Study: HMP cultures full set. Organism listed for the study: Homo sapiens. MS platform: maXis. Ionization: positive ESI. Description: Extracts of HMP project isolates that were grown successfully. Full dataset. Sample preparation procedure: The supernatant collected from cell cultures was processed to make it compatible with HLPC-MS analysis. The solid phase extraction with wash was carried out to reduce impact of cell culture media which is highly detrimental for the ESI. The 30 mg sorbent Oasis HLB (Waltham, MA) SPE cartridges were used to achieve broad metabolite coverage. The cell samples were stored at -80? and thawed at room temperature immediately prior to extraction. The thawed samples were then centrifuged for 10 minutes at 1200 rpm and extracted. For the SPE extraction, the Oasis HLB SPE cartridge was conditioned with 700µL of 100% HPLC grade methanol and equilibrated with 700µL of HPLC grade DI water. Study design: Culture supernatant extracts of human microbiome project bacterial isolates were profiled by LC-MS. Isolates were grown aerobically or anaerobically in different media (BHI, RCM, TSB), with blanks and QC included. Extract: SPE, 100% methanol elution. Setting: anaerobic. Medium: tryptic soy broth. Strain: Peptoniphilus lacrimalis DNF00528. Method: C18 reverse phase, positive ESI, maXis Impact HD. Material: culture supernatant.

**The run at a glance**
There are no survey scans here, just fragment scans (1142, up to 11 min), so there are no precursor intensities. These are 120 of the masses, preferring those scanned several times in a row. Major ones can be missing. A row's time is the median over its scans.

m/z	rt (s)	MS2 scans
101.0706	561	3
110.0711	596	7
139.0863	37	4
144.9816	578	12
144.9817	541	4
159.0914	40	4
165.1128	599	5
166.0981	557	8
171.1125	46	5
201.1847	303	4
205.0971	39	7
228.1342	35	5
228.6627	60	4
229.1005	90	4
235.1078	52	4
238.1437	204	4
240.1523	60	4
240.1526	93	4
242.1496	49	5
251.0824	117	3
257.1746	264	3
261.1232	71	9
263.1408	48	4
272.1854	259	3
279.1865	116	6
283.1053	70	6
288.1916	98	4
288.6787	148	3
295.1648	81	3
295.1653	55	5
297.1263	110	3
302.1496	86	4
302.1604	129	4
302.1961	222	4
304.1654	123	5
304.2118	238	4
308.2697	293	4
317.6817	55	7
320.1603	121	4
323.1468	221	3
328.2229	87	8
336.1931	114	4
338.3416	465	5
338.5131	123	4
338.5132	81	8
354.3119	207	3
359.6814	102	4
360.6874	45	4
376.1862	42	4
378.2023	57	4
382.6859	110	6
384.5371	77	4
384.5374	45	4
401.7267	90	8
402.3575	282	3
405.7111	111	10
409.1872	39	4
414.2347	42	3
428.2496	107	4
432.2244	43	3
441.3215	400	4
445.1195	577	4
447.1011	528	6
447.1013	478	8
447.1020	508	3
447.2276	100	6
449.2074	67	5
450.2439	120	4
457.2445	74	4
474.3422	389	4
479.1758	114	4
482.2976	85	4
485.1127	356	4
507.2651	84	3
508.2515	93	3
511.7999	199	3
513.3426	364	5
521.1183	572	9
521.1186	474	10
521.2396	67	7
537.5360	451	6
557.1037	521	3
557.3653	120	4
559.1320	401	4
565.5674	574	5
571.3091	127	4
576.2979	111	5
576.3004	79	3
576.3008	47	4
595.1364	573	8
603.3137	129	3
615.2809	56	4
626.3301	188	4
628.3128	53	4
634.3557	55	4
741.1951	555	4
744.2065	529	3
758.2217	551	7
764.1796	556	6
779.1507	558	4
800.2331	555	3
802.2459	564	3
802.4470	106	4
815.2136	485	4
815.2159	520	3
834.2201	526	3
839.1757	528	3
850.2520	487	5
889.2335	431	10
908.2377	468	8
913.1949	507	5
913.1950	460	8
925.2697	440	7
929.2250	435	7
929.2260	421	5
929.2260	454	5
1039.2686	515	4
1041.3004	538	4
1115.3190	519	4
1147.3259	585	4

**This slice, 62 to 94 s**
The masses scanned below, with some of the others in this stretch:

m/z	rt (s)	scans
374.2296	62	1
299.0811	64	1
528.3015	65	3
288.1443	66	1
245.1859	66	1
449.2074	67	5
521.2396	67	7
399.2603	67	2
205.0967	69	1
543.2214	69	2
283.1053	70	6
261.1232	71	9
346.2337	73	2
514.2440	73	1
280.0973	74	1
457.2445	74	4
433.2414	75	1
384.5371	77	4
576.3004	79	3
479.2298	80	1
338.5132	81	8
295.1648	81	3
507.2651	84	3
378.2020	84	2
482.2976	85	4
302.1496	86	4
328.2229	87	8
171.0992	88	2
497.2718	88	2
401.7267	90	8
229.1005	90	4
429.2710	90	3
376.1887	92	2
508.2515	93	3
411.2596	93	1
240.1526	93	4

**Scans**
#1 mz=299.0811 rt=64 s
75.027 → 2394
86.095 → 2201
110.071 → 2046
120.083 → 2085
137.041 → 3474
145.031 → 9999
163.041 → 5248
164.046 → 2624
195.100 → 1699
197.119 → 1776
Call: Best ion formula, uncertain: C11H15N4O4S+.
Peaks:
- 75.027 C3H7S+
- 86.095 C5H12N+
- 110.071 C5H8N3+
- 137.041 C8H9S+
- 145.031 C6H9O2S+
- 195.100 C9H13N3O2+•
Structure candidates for C11H14N4O4S [M+H]+, most likely first:
- 5'-Methylthioinosine, CSCC1OC(n2cnc3c(=O)[nH]cnc32)C(O)C1O (0.43)
- CSC1OC(Cn2cnc3c(=O)[nH]cnc32)C(O)C1O (0.10)
- something else (0.47)

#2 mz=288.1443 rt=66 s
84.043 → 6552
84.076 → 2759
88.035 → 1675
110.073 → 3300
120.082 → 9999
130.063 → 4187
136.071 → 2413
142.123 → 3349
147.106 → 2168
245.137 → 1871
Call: Neutral losses: HNCO to 245.137.

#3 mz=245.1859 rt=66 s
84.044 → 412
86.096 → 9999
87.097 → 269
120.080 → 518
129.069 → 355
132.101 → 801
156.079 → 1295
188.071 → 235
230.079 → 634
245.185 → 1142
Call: [M+H]+ of C12H24N2O3; probably Leucylleucine, CC(C)CC(N)C(=O)NC(CC(C)C)C(=O)O or a near isomer. Class: Carboxylic acids and derivatives.
Peaks:
- 84.044 C4H6NO+
- 86.096 C5H12N+
- 120.080 C8H10N+
- 132.101 C6H14NO2+
- 245.185 C12H25N2O3+ precursor

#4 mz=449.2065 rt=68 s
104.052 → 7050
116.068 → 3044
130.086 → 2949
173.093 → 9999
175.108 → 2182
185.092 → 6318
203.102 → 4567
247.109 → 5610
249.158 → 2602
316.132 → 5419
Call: [M+H]+ of C18H32N4O7S; probably CSCCC(NC(=O)C(NC(=O)C(N)C(C)O)C(C)O)C(=O)N1CCCC1C(=O)O or a near isomer. Class: Carboxylic acids and derivatives.
Peaks:
- 104.052 C4H10NS+
- 130.086 C6H12NO2+
- 173.093 C10H11N3+•
- 175.108 C7H15N2O3+
- 185.092 C8H13N2O3+
- 203.102 C8H15N2O4+
- 247.109 C10H19N2O3S+
- 249.158 C14H21N2O2+
- 316.132 C13H22N3O4S+

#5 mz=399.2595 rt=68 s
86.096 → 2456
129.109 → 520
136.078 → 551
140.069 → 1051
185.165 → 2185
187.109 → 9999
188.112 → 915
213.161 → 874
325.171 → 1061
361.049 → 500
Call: Best ion formula, uncertain: C19H35N4O5+.
Peaks:
- 86.096 C5H12N+
- 185.165 C10H21N2O+
- 187.109 C11H13N3+•

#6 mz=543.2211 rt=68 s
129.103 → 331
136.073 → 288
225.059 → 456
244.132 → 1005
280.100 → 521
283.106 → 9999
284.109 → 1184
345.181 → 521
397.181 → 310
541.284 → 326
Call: Ion formula C28H32N4NaO6+; adduct and structure open. A better scan would help confirm this.
Peaks:
- 225.059 C6H10N4NaO4+

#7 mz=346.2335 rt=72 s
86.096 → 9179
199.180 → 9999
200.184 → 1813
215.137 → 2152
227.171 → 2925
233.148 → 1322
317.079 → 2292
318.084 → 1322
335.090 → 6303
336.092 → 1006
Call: Best ion formula, uncertain: C16H32N3O5+. A better scan would help confirm this.
Peaks:
- 86.096 C5H12N+
- 199.180 C11H23N2O+
- 215.137 C10H19N2O3+
- 233.148 C10H21N2O4+
Structure candidates for C16H31N3O5 [M+H]+, most likely first:
- Ile-Ile-Thr, CCC(C)C(N)C(=O)NC(C(=O)NC(C(=O)O)C(C)O)C(C)CC (0.06)
- CCC(C)C(N)C(=O)NC(C(=O)NC(CCO)C(=O)O)C(C)CC (in silico) (0.03)
- Leu-Leu-Thr, CC(C)CC(N)C(=O)NC(CC(C)C)C(=O)NC(C(=O)O)C(C)O (0.03)
- something else (0.88)

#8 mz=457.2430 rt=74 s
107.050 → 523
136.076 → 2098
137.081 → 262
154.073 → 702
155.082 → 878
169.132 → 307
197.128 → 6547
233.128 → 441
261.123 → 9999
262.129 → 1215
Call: Tentatively Mabetailiamide, CC(C)C1NC(=O)C2CCCN2C(=O)C(Cc2ccc(O)cc2)NC(=O)C2CCCN2C1=O or a related isomer (C24H32N4O5, [M+H]+). Class: Carboxylic acids and derivatives.
Peaks:
- 107.050 C7H7O+
- 136.076 C8H10NO+
- 155.082 C7H11N2O2+
- 197.128 C10H17N2O2+
- 233.128 C13H17N2O2+
- 261.123 C14H17N2O3+

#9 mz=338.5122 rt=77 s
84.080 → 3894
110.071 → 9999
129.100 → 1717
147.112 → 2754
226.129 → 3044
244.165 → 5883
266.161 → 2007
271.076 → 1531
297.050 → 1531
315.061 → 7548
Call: Low-mass fragments fit 84.080 C5H10N+.

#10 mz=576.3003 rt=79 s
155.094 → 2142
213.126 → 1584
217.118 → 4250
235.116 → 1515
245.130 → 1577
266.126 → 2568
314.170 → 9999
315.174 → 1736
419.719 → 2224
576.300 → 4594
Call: Not annotated.

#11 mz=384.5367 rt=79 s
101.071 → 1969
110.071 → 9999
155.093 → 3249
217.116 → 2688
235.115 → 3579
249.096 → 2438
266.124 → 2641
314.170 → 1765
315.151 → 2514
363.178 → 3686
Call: Low-mass fragments fit 101.071 C4H9N2O+.

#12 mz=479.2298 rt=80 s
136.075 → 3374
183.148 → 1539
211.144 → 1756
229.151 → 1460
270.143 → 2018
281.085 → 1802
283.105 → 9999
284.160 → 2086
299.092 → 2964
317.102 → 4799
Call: Not annotated.

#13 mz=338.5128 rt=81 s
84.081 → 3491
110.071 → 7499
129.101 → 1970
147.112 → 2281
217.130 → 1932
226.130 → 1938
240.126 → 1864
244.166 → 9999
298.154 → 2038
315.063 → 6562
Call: Low-mass fragments fit 84.081 C5H10N+.

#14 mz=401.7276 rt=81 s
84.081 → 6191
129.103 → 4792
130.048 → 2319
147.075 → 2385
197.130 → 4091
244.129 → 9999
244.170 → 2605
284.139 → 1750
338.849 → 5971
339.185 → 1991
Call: Low-mass fragments fit 129.103 C6H13N2O+, 84.081 C5H10N+.

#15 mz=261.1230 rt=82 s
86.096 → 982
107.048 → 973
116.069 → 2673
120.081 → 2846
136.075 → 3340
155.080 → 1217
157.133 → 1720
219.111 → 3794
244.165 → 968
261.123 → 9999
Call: [M+H]+ of C14H16N2O3; probably cyclo(tyrosyl-prolyl), O=C1NC(Cc2ccc(O)cc2)C(=O)N2CCCC12 or a near isomer.
Peaks:
- 86.096 C5H12N+
- 107.048 C7H7O+
- 116.069 C5H10NO2+
- 120.081 C8H10N+
- 136.075 C8H10NO+
- 155.080 C7H11N2O2+
- 219.111 C12H15N2O2+
- 261.123 C14H17N2O3+ precursor

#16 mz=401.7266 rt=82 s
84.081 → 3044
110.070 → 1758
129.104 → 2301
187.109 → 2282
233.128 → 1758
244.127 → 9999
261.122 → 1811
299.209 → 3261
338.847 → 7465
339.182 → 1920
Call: Low-mass fragments fit 84.081 C5H10N+.

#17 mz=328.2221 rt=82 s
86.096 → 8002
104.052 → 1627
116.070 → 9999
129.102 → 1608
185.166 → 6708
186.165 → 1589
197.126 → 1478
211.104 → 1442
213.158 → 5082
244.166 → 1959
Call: Tentatively Ile-Val-Pro, CCC(C)C(N)C(=O)NC(C(=O)N1CCCC1C(=O)O)C(C)C or a related isomer (C16H29N3O4, [M+H]+).
Peaks:
- 86.096 C5H12N+
- 116.070 C5H10NO2+
- 129.102 C6H13N2O+
- 185.166 C10H21N2O+
- 213.158 C11H21N2O2+
Structure candidates for C16H29N3O4 [M+H]+, most likely first:
- Ile-Val-Pro, CCC(C)C(N)C(=O)NC(C(=O)N1CCCC1C(=O)O)C(C)C (0.05)
- Leu-Val-Pro, CC(C)CC(N)C(=O)NC(C(=O)N1CCCC1C(=O)O)C(C)C (0.05)
- Val-Leu-Pro, CC(C)CC(NC(=O)C(N)C(C)C)C(=O)N1CCCC1C(=O)O (0.05)
- Val-Ile-Pro, CCC(C)C(NC(=O)C(N)C(C)C)C(=O)N1CCCC1C(=O)O (0.03)
- something else (0.82)

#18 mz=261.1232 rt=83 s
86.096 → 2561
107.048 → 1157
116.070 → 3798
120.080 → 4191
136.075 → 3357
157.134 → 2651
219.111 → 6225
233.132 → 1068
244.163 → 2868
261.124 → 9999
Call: [M+H]+ of C14H16N2O3; probably cyclo(tyrosyl-prolyl), O=C1NC(Cc2ccc(O)cc2)C(=O)N2CCCC12 or a near isomer. Class: Carboxylic acids and derivatives.
Peaks:
- 86.096 C5H12N+
- 107.048 C7H7O+
- 116.070 C5H10NO2+
- 120.080 C8H10N+
- 136.075 C8H10NO+
- 219.111 C12H15N2O2+
- 261.124 C14H17N2O3+ precursor

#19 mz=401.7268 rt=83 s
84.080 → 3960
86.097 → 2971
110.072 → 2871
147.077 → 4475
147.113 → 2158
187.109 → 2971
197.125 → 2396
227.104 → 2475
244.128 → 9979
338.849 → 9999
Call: Low-mass fragments fit 86.097 C5H12N+, 84.080 C5H10N+.

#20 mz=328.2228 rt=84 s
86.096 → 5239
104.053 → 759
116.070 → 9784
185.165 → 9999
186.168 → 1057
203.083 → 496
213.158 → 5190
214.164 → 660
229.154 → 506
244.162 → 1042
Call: Ion C16H30N3O4+, likely [M+H]+ of C16H29N3O4; structure open. Class: Carboxylic acids and derivatives.
Peaks:
- 86.096 C5H12N+
- 116.070 C5H10NO2+
- 185.165 C10H21N2O+
- 213.158 C11H21N2O2+
- 229.154 C11H21N2O3+
Structure candidates for C16H29N3O4 [M+H]+, most likely first:
- Ile-Val-Pro, CCC(C)C(N)C(=O)NC(C(=O)N1CCCC1C(=O)O)C(C)C (0.10)
- Val-Ile-Pro, CCC(C)C(NC(=O)C(N)C(C)C)C(=O)N1CCCC1C(=O)O (0.08)
- Leu-Val-Pro, CC(C)CC(N)C(=O)NC(C(=O)N1CCCC1C(=O)O)C(C)C (0.06)
- Val-Leu-Pro, CC(C)CC(NC(=O)C(N)C(C)C)C(=O)N1CCCC1C(=O)O (0.04)
- something else (0.72)

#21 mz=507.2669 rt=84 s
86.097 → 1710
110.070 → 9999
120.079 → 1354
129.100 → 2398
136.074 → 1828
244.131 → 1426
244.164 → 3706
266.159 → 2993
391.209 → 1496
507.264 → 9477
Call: Low-mass fragments fit 86.097 C5H12N+.

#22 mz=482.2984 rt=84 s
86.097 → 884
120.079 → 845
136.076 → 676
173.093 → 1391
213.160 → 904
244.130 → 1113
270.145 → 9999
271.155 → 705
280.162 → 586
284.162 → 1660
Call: Low-mass fragments fit 136.076 C8H10NO+, 86.097 C5H12N+.

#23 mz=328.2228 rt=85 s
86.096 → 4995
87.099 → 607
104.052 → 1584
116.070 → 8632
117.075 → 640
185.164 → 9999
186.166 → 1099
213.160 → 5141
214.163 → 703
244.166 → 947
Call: Ion C16H30N3O4+, likely [M+H]+ of C16H29N3O4; structure open. Class: Carboxylic acids and derivatives.
Peaks:
- 86.096 C5H12N+
- 116.070 C5H10NO2+
- 185.164 C10H21N2O+
- 213.160 C11H21N2O2+
- 244.166 C11H22N3O3+
Structure candidates for C16H29N3O4 [M+H]+, most likely first:
- Ile-Val-Pro, CCC(C)C(N)C(=O)NC(C(=O)N1CCCC1C(=O)O)C(C)C (0.10)
- Val-Ile-Pro, CCC(C)C(NC(=O)C(N)C(C)C)C(=O)N1CCCC1C(=O)O (0.08)
- Leu-Val-Pro, CC(C)CC(N)C(=O)NC(C(=O)N1CCCC1C(=O)O)C(C)C (0.06)
- Val-Leu-Pro, CC(C)CC(NC(=O)C(N)C(C)C)C(=O)N1CCCC1C(=O)O (0.04)
- something else (0.72)

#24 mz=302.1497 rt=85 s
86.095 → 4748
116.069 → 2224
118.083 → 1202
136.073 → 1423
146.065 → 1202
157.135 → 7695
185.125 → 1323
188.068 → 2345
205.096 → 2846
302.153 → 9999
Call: Low-mass fragments fit 116.069 C5H10NO2+, 86.095 C5H12N+.

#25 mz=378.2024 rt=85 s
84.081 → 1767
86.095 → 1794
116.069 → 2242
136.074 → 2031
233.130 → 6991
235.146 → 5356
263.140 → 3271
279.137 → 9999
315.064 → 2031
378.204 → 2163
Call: Ion C19H28N3O5+, likely [M+H]+ of C19H27N3O5; structure open. A better scan would help confirm this.
Peaks:
- 84.081 C5H10N+
- 86.095 C5H12N+
- 116.069 C5H10NO2+
- 233.130 C13H17N2O2+
- 235.146 C18H19+
- 263.140 C14H19N2O3+
- 279.137 C17H17N3O+•
- 378.204 C19H28N3O5+ precursor
Structure candidates for C19H27N3O5 [M+H]+, most likely first:
- Val-Tyr-Pro, CC(C)C(N)C(=O)NC(Cc1ccc(O)cc1)C(=O)N1CCCC1C(=O)O (0.24)
- Tyr-Val-Pro, CC(C)C(NC(=O)C(N)Cc1ccc(O)cc1)C(=O)N1CCCC1C(=O)O (0.17)
- Tyr-Pro-Val, CC(C)C(NC(=O)C1CCCN1C(=O)C(N)Cc1ccc(O)cc1)C(=O)O (0.03)
- something else (0.56)

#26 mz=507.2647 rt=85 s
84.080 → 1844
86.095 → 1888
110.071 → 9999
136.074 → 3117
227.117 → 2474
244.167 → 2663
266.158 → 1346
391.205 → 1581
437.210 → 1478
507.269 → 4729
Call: Low-mass fragments fit 86.095 C5H12N+, 84.080 C5H10N+.

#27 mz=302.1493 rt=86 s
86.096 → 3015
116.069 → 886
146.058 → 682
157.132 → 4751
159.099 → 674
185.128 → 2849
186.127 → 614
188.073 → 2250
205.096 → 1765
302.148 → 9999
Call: Ion C16H20N3O3+, likely [M+H]+ of C16H19N3O3; structure open.

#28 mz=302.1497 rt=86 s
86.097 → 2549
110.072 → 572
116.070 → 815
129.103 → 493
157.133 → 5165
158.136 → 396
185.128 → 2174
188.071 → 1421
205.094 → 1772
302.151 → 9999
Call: Ion formula C16H20N3O3+; adduct and structure open.

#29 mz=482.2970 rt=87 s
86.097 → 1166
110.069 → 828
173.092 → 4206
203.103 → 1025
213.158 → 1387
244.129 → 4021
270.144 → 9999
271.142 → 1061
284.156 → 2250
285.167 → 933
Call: Low-mass fragments fit 86.097 C5H12N+.

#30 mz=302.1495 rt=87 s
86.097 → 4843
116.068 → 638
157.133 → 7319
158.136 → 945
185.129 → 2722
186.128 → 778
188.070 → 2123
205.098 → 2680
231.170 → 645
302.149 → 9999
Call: Ion C16H20N3O3+, likely [M+H]+ of C16H19N3O3; structure open.

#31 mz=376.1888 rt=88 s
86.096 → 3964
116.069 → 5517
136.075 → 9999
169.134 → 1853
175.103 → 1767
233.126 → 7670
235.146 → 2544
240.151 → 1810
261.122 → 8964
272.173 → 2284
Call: Low-mass fragments fit 169.134 C9H17N2O+, 116.069 C5H10NO2+, 86.096 C5H12N+.

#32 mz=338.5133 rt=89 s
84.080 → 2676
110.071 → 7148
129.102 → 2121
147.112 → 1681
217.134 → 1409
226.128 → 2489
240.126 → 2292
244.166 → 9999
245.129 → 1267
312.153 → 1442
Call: Low-mass fragments fit 84.080 C5H10N+.

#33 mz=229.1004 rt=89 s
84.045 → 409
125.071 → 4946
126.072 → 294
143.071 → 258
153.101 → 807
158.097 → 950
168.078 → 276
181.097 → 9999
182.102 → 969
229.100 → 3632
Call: Tentatively cyclo(methionylpropyl), CSCCC1NC(=O)C2CCCN2C1=O or a related isomer (C10H16N2O2S, [M+H]+).
Peaks:
- 84.045 C4H6NO+
- 125.071 C6H9N2O+
- 153.101 C8H13N2O+
- 181.097 C9H13N2O2+
- 229.100 C10H17N2O2S+ precursor

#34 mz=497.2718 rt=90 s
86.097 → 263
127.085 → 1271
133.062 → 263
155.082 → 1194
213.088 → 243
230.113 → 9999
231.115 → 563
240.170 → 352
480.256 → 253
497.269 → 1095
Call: Tentatively CCC(C)C(NC(=O)C1CCCN1C(=O)CN)C(=O)N1CCCC1C(=O)NC(CC(N)=O)C(=O)O or a related isomer (C22H36N6O7, [M+H]+).
Peaks:
- 155.082 C7H11N2O2+
- 230.113 C9H16N3O4+

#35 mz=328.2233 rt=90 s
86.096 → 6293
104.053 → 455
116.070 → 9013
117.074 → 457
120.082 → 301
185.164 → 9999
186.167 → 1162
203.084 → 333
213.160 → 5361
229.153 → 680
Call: Ion C16H30N3O4+, likely [M+H]+ of C16H29N3O4; structure open. Class: Carboxylic acids and derivatives.
Peaks:
- 86.096 C5H12N+
- 116.070 C5H10NO2+
- 185.164 C10H21N2O+
- 213.160 C11H21N2O2+
- 229.153 C11H21N2O3+
Structure candidates for C16H29N3O4 [M+H]+, most likely first:
- Ile-Val-Pro, CCC(C)C(N)C(=O)NC(C(=O)N1CCCC1C(=O)O)C(C)C (0.10)
- Val-Ile-Pro, CCC(C)C(NC(=O)C(N)C(C)C)C(=O)N1CCCC1C(=O)O (0.08)
- Leu-Val-Pro, CC(C)CC(N)C(=O)NC(C(=O)N1CCCC1C(=O)O)C(C)C (0.06)
- Val-Leu-Pro, CC(C)CC(NC(=O)C(N)C(C)C)C(=O)N1CCCC1C(=O)O (0.04)
- something else (0.72)

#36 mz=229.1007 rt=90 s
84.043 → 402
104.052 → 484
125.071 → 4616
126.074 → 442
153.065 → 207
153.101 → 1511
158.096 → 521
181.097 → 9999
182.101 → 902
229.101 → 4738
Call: Tentatively cyclo(methionylpropyl), CSCCC1NC(=O)C2CCCN2C1=O or a related isomer (C10H16N2O2S, [M+H]+).
Peaks:
- 84.043 C4H6NO+
- 104.052 C4H10NS+
- 125.071 C6H9N2O+
- 153.101 C8H13N2O+
- 181.097 C9H13N2O2+
- 229.101 C10H17N2O2S+ precursor

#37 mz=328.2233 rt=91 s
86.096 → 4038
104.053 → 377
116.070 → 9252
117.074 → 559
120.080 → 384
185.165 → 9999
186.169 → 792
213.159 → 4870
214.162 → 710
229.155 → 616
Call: Ion C16H30N3O4+, likely [M+H]+ of C16H29N3O4; structure open. Class: Carboxylic acids and derivatives.
Peaks:
- 86.096 C5H12N+
- 116.070 C5H10NO2+
- 185.165 C10H21N2O+
- 213.159 C11H21N2O2+
- 229.155 C11H21N2O3+
Structure candidates for C16H29N3O4 [M+H]+, most likely first:
- Ile-Val-Pro, CCC(C)C(N)C(=O)NC(C(=O)N1CCCC1C(=O)O)C(C)C (0.10)
- Val-Ile-Pro, CCC(C)C(NC(=O)C(N)C(C)C)C(=O)N1CCCC1C(=O)O (0.08)
- Leu-Val-Pro, CC(C)CC(N)C(=O)NC(C(=O)N1CCCC1C(=O)O)C(C)C (0.06)
- Val-Leu-Pro, CC(C)CC(NC(=O)C(N)C(C)C)C(=O)N1CCCC1C(=O)O (0.04)
- something else (0.72)

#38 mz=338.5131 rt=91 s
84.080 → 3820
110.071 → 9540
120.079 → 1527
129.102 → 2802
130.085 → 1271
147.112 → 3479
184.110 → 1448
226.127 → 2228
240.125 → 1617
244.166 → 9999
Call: Low-mass fragments fit 84.080 C5H10N+.

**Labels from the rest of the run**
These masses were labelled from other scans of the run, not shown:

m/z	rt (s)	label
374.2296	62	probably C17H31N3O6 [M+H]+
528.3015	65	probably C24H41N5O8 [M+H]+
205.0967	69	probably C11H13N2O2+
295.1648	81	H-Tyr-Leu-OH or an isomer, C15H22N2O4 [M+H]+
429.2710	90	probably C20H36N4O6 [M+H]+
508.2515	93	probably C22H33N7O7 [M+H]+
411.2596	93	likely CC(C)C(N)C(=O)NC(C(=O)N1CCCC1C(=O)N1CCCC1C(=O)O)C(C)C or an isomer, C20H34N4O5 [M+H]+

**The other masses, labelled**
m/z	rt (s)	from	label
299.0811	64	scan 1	tentatively C11H15N4O4S+
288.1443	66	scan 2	unlabelled
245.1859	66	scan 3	likely Leucylleucine or an isomer, C12H24N2O3 [M+H]+
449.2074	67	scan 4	likely CSCCC(NC(=O)C(NC(=O)C(N)C(C)O)C(C)O)C(=O)N1CCCC1C(=O)O or an isomer, C18H32N4O7S [M+H]+
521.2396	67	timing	probably [2M+H]+ of the molecule that gives 261.1232 (likely cyclo(tyrosyl-prolyl) or an isomer)
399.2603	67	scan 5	tentatively C19H35N4O5+
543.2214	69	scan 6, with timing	probably [2M+Na]+ of the molecule that gives 261.1232 (likely cyclo(tyrosyl-prolyl) or an isomer)
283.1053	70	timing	probably [M+Na]+ of the molecule that gives 261.1232 (likely cyclo(tyrosyl-prolyl) or an isomer)
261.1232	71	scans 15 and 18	likely cyclo(tyrosyl-prolyl) or an isomer, C14H16N2O3 [M+H]+
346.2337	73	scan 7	tentatively C16H32N3O5+
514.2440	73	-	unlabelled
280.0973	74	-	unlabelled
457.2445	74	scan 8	tentatively Mabetailiamide or an isomer, C24H32N4O5 [M+H]+
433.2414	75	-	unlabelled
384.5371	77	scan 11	unlabelled
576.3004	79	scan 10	unlabelled
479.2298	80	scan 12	unlabelled
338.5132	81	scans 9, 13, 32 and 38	unlabelled
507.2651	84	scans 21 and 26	unlabelled
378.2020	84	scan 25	probably C19H27N3O5 [M+H]+
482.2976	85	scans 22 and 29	unlabelled
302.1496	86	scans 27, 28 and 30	probably C16H19N3O3 [M+H]+
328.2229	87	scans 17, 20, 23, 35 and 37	tentatively Ile-Val-Pro or an isomer, C16H29N3O4 [M+H]+
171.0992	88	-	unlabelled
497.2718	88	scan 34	tentatively CCC(C)C(NC(=O)C1CCCN1C(=O)CN)C(=O)N1CCCC1C(=O)NC(CC(N)=O)C(=O)O or an isomer, C22H36N6O7 [M+H]+
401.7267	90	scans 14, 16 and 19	unlabelled
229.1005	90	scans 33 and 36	tentatively cyclo(methionylpropyl) or an isomer, C10H16N2O2S [M+H]+
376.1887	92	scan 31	unlabelled
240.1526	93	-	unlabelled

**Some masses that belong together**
- At 71 s, 4 masses probably come from one molecule, likely cyclo(tyrosyl-prolyl) or an isomer (C14H16N2O3): 261.1232 [M+H]+, 283.1053 [M+Na]+, 521.2396 [2M+H]+ and 543.2214 [2M+Na]+.